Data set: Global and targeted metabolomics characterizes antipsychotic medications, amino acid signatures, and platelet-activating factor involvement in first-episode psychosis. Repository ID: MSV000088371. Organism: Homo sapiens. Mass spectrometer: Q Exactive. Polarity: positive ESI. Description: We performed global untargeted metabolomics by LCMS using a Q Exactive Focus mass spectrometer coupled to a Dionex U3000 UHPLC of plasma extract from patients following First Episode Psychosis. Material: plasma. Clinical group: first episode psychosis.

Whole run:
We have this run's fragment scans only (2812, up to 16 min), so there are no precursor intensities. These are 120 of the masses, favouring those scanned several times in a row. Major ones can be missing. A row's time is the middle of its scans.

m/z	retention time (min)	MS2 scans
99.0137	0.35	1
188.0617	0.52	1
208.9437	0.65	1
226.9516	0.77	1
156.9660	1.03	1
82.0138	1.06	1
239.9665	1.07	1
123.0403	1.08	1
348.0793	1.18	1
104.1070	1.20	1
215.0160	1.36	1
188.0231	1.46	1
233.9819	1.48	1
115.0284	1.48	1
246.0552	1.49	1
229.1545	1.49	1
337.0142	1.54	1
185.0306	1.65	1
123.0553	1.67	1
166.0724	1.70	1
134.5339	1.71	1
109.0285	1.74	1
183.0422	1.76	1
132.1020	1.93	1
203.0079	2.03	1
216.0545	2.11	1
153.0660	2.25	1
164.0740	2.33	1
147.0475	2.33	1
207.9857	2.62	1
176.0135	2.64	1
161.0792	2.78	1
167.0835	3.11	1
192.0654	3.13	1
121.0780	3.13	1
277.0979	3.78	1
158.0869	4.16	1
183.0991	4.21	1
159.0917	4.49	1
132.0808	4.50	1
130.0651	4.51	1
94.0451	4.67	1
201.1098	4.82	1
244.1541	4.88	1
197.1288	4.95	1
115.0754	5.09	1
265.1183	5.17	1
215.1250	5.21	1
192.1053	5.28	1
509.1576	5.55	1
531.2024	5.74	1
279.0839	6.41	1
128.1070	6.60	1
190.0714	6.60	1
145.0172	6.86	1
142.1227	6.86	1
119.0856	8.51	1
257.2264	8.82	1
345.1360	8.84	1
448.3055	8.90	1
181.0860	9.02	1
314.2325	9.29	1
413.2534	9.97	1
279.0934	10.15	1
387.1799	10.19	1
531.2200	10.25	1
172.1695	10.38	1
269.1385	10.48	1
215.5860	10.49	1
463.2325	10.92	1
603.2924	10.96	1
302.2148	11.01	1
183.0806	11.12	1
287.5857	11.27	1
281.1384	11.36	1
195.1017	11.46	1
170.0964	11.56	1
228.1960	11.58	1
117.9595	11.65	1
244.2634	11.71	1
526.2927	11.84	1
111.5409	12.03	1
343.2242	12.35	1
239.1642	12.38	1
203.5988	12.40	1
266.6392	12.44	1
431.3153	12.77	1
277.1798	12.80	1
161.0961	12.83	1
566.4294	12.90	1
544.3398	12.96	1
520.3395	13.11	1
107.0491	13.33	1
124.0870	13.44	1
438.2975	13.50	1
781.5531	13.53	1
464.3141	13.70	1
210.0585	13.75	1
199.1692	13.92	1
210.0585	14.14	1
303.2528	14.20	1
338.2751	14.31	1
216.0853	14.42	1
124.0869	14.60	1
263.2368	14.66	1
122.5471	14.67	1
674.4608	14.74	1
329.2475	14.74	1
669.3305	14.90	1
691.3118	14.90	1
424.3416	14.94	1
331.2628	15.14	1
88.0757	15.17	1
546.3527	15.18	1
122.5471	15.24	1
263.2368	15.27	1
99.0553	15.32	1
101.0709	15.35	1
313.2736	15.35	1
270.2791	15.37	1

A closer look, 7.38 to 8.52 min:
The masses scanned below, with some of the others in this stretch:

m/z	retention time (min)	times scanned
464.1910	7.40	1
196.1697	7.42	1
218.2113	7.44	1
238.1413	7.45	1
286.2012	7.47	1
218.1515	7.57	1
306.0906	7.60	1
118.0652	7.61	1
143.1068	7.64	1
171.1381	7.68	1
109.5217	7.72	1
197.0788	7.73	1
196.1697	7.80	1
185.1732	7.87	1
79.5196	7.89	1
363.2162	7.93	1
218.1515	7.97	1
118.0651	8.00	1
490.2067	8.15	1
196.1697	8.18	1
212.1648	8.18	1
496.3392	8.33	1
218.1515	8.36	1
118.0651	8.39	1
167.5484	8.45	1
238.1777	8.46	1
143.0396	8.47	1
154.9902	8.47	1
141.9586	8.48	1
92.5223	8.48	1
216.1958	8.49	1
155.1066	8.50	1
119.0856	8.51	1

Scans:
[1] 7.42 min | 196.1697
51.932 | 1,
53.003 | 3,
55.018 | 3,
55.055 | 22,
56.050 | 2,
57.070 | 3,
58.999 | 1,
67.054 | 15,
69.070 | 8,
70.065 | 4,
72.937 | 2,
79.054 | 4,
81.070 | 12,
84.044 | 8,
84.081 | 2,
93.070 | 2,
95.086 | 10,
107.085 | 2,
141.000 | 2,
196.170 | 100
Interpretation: C12H22NO+; most likely C12H21NO as [M+H]+. No structure assigned. Estimated probability 0.74.
Annotated peaks: 196.170 C12H22NO+ precursor; 107.085 C8H11+ (loss of C4H11NO); 95.086 C7H11+; 93.070 C7H9+; 84.081 C5H10N+; 84.044 C4H6NO+; 81.070 C6H9+; 79.054 C6H7+; 70.065 C4H8N+; 69.070 C5H9+; 67.054 C5H7+; 57.070 C4H9+; 56.050 C3H6N+; 55.055 C4H7+; 55.018 C3H3O+; 53.003 C3HO+
Chance of each structure for C12H21NO [M+H]+: 5-[(E)-oct-1-enyl]pyrrolidin-2-one, CCCCCCC=CC1CCC(=O)N1: 16%; not listed: 84%

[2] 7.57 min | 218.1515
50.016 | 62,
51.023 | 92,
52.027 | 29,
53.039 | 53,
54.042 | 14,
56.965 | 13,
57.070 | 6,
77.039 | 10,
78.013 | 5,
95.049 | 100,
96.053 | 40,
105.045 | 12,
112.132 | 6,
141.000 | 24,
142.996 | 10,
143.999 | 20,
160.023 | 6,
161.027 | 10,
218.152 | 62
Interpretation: Composition C12H21NNaO+; not identified further. Another ion of the same compound would help confirm this. Estimated probability 0.97.
Annotated peaks: 218.152 C12H21NNaO+ precursor; 95.049 C6H7O+; 77.039 C6H5+; 57.070 C4H9+; 53.039 C4H5+; 51.023 C4H3+; 50.016 C4H2+•

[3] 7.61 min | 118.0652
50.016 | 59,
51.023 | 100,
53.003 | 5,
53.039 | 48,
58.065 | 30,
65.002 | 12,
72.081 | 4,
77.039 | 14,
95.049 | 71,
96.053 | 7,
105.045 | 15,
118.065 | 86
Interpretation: Composition C8H8N+; not identified further. Estimated probability 0.99.
Annotated peaks: 118.065 C8H8N+ precursor; 77.039 C6H5+ (loss of C2H3N); 53.039 C4H5+ (loss of C4H3N); 51.023 C4H3+ (loss of C4H5N); 50.016 C4H2+•

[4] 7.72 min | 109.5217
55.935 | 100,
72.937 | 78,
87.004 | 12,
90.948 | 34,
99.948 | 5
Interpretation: Likely inorganic or metal-containing ion. Estimated probability 0.80.

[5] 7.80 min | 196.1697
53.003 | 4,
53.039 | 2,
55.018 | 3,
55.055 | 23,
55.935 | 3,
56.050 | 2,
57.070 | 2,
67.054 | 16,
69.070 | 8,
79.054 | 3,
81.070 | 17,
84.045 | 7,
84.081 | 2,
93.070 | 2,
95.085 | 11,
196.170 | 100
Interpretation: C12H22NO+; most likely C12H21NO as [M+H]+. No structure assigned. Estimated probability 0.74.
Annotated peaks: 196.170 C12H22NO+ precursor; 95.085 C7H11+; 93.070 C7H9+; 84.081 C5H10N+; 84.045 C4H6NO+; 81.070 C6H9+; 79.054 C6H7+; 69.070 C5H9+; 67.054 C5H7+; 57.070 C4H9+; 56.050 C3H6N+; 55.055 C4H7+; 55.018 C3H3O+; 53.039 C4H5+; 53.003 C3HO+
Chance of each structure for C12H21NO [M+H]+: 5-[(E)-oct-1-enyl]pyrrolidin-2-one, CCCCCCC=CC1CCC(=O)N1: 16%; not listed: 84%

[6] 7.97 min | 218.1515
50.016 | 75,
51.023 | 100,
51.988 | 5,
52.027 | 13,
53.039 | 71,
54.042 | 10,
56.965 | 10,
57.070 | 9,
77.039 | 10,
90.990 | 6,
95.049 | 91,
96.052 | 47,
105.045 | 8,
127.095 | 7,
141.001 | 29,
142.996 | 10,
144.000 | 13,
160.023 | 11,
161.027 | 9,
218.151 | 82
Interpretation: Composition C12H21NNaO+; not identified further. Another ion of the same compound would help confirm this. Estimated probability 0.97.
Annotated peaks: 218.151 C12H21NNaO+ precursor; 95.049 C6H7O+; 77.039 C6H5+; 57.070 C4H9+; 53.039 C4H5+; 51.023 C4H3+; 50.016 C4H2+•

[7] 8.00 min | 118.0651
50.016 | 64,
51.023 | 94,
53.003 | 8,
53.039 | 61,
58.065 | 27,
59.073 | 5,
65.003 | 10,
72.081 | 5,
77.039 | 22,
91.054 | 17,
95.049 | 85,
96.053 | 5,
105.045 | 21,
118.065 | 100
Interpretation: Composition C8H8N+; not identified further. Estimated probability 0.99.
Annotated peaks: 118.065 C8H8N+ precursor; 91.054 C7H7+ (loss of HCN); 77.039 C6H5+ (loss of C2H3N); 53.039 C4H5+ (loss of C4H3N); 51.023 C4H3+ (loss of C4H5N); 50.016 C4H2+•

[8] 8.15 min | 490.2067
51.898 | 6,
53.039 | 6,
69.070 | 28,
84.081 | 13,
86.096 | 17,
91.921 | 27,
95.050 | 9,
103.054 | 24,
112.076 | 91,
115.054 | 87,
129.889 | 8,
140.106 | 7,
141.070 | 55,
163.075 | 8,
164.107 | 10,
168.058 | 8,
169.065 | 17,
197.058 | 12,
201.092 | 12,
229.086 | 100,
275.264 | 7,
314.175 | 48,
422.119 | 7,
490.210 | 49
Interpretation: Tentative composition C25H32NO9+. Estimated probability 0.60.
Annotated peaks: 490.210 C25H32NO9+ precursor; 314.175 C19H24NO3+; 229.086 C14H13O3+; 169.065 C12H9O+; 164.107 C10H14NO+; 163.075 C10H11O2+; 141.070 C11H9+; 115.054 C9H7+; 112.076 C6H10NO+; 103.054 C8H7+; 95.050 C6H7O+; 86.096 C5H12N+; 84.081 C5H10N+; 69.070 C5H9+; 53.039 C4H5+

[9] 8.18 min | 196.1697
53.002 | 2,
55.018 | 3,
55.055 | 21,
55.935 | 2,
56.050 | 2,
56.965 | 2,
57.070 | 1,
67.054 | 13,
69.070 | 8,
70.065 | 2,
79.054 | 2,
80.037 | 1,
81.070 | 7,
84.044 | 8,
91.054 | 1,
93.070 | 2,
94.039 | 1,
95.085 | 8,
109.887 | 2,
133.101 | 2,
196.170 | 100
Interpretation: C12H22NO+; most likely C12H21NO as [M+H]+. No structure assigned. Estimated probability 0.74.
Annotated peaks: 196.170 C12H22NO+ precursor; 133.101 C10H13+; 95.085 C7H11+; 93.070 C7H9+; 91.054 C7H7+; 84.044 C4H6NO+; 81.070 C6H9+; 79.054 C6H7+; 70.065 C4H8N+; 69.070 C5H9+; 67.054 C5H7+; 57.070 C4H9+; 56.050 C3H6N+; 55.055 C4H7+; 55.018 C3H3O+; 53.002 C3HO+
Chance of each structure for C12H21NO [M+H]+: 5-[(E)-oct-1-enyl]pyrrolidin-2-one, CCCCCCC=CC1CCC(=O)N1: 16%; not listed: 84%

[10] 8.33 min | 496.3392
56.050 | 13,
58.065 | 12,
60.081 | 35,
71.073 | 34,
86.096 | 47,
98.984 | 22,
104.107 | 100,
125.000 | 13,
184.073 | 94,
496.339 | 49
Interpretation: Lipid: LPC 16:0 (C24H50NO7P, [M+H]+). Branching and the place of the chain on the backbone are not determined.
Annotated peaks: 496.339 C24H51NO7P+ precursor; 184.073 C5H15NO4P+; 125.000 C2H6O4P+; 104.107 C5H14NO+; 98.984 H4O4P+; 86.096 C5H12N+; 60.081 C3H10N+; 58.065 C3H8N+; 56.050 C3H6N+

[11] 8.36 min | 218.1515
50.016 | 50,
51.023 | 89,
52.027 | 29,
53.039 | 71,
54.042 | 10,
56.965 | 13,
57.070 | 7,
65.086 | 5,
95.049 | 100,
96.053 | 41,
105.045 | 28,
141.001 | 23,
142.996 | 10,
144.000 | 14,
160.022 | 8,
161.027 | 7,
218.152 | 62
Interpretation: Composition C12H21NNaO+; not identified further. Another ion of the same compound would help confirm this. Estimated probability 0.97.
Annotated peaks: 218.152 C12H21NNaO+ precursor; 95.049 C6H7O+; 57.070 C4H9+; 53.039 C4H5+; 51.023 C4H3+; 50.016 C4H2+•

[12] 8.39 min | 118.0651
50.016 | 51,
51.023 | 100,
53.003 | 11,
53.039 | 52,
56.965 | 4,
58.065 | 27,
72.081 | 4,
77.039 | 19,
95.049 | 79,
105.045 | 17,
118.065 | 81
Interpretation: Composition C8H8N+; not identified further. Estimated probability 0.99.
Annotated peaks: 118.065 C8H8N+ precursor; 77.039 C6H5+ (loss of C2H3N); 53.039 C4H5+ (loss of C4H3N); 51.023 C4H3+ (loss of C4H5N); 50.016 C4H2+•

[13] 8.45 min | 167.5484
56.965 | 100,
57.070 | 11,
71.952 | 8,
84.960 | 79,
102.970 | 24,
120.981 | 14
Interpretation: Likely inorganic or metal-containing ion. Estimated probability 0.80.

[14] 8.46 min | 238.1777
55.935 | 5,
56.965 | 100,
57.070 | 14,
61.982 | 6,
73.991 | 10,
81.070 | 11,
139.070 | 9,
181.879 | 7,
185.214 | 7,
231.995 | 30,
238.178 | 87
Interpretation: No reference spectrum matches. No confident formula. Low-mass fragments fit 57.070 C4H9+.

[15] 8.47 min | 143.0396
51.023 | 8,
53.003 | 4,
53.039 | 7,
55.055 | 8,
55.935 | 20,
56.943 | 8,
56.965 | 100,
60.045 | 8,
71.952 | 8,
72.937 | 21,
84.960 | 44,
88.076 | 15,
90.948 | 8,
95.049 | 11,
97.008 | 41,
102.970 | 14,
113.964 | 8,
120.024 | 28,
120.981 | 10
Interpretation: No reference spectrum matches. No confident formula. Low-mass fragments fit 95.049 C6H7O+.

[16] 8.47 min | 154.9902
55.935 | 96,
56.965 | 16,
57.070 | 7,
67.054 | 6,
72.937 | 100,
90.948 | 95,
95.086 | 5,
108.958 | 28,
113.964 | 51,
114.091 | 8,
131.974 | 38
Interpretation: Likely inorganic or metal-containing ion. Estimated probability 0.80.

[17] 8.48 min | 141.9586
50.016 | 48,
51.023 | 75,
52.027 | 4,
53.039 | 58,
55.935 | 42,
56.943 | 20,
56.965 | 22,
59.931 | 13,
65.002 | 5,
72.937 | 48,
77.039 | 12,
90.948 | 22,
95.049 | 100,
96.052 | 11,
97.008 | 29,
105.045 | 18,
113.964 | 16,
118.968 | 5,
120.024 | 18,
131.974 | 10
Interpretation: Likely iron adduct ion: FeC3H4NO2+. Estimated probability 0.97.

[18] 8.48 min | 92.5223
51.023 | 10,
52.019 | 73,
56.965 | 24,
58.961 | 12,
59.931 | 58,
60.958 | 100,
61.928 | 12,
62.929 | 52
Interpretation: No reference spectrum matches. No confident formula.

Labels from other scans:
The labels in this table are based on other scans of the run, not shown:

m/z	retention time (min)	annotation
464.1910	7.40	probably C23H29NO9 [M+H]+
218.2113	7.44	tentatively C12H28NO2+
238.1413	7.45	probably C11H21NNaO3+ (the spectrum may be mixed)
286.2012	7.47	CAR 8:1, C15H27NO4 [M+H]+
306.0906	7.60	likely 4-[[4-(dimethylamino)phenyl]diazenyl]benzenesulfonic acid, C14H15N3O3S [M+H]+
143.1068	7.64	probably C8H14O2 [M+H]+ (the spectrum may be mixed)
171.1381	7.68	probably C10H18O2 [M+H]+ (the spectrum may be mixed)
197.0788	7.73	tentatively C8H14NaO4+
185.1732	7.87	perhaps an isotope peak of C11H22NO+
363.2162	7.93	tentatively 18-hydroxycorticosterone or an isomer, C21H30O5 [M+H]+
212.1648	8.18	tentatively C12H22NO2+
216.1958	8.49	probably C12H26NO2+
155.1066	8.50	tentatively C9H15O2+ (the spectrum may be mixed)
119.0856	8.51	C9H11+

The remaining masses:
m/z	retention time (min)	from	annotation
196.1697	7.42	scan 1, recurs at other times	probably C12H21NO [M+H]+ (perhaps background, or a peak's tail)
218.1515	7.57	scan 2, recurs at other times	probably C12H21NNaO+ (perhaps background, or a peak's tail)
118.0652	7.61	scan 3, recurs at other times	C8H8N+ (perhaps background, or a peak's tail)
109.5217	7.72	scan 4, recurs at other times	probably an inorganic or metal-containing ion (perhaps background, or a peak's tail)
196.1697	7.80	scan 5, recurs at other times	probably C12H21NO [M+H]+ (perhaps background, or a peak's tail)
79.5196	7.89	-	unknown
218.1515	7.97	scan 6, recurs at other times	probably C12H21NNaO+ (perhaps background, or a peak's tail)
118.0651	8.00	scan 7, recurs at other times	C8H8N+ (perhaps background, or a peak's tail)
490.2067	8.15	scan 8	tentatively C25H32NO9+
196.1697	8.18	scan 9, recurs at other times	probably C12H21NO [M+H]+ (perhaps background, or a peak's tail)
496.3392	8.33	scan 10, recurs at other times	LPC 16:0, C24H50NO7P [M+H]+ (perhaps background, or a peak's tail)
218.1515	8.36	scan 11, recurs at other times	probably C12H21NNaO+ (perhaps background, or a peak's tail)
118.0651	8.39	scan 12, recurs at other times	C8H8N+ (perhaps background, or a peak's tail)
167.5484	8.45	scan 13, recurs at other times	probably an inorganic or metal-containing ion (perhaps background, or a peak's tail)
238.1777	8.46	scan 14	unknown
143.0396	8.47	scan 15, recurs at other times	unknown (perhaps background, or a peak's tail)
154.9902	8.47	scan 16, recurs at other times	probably an inorganic or metal-containing ion (perhaps background, or a peak's tail)
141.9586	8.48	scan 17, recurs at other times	probably an iron adduct ion (perhaps background, or a peak's tail)
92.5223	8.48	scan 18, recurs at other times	unknown (perhaps background, or a peak's tail)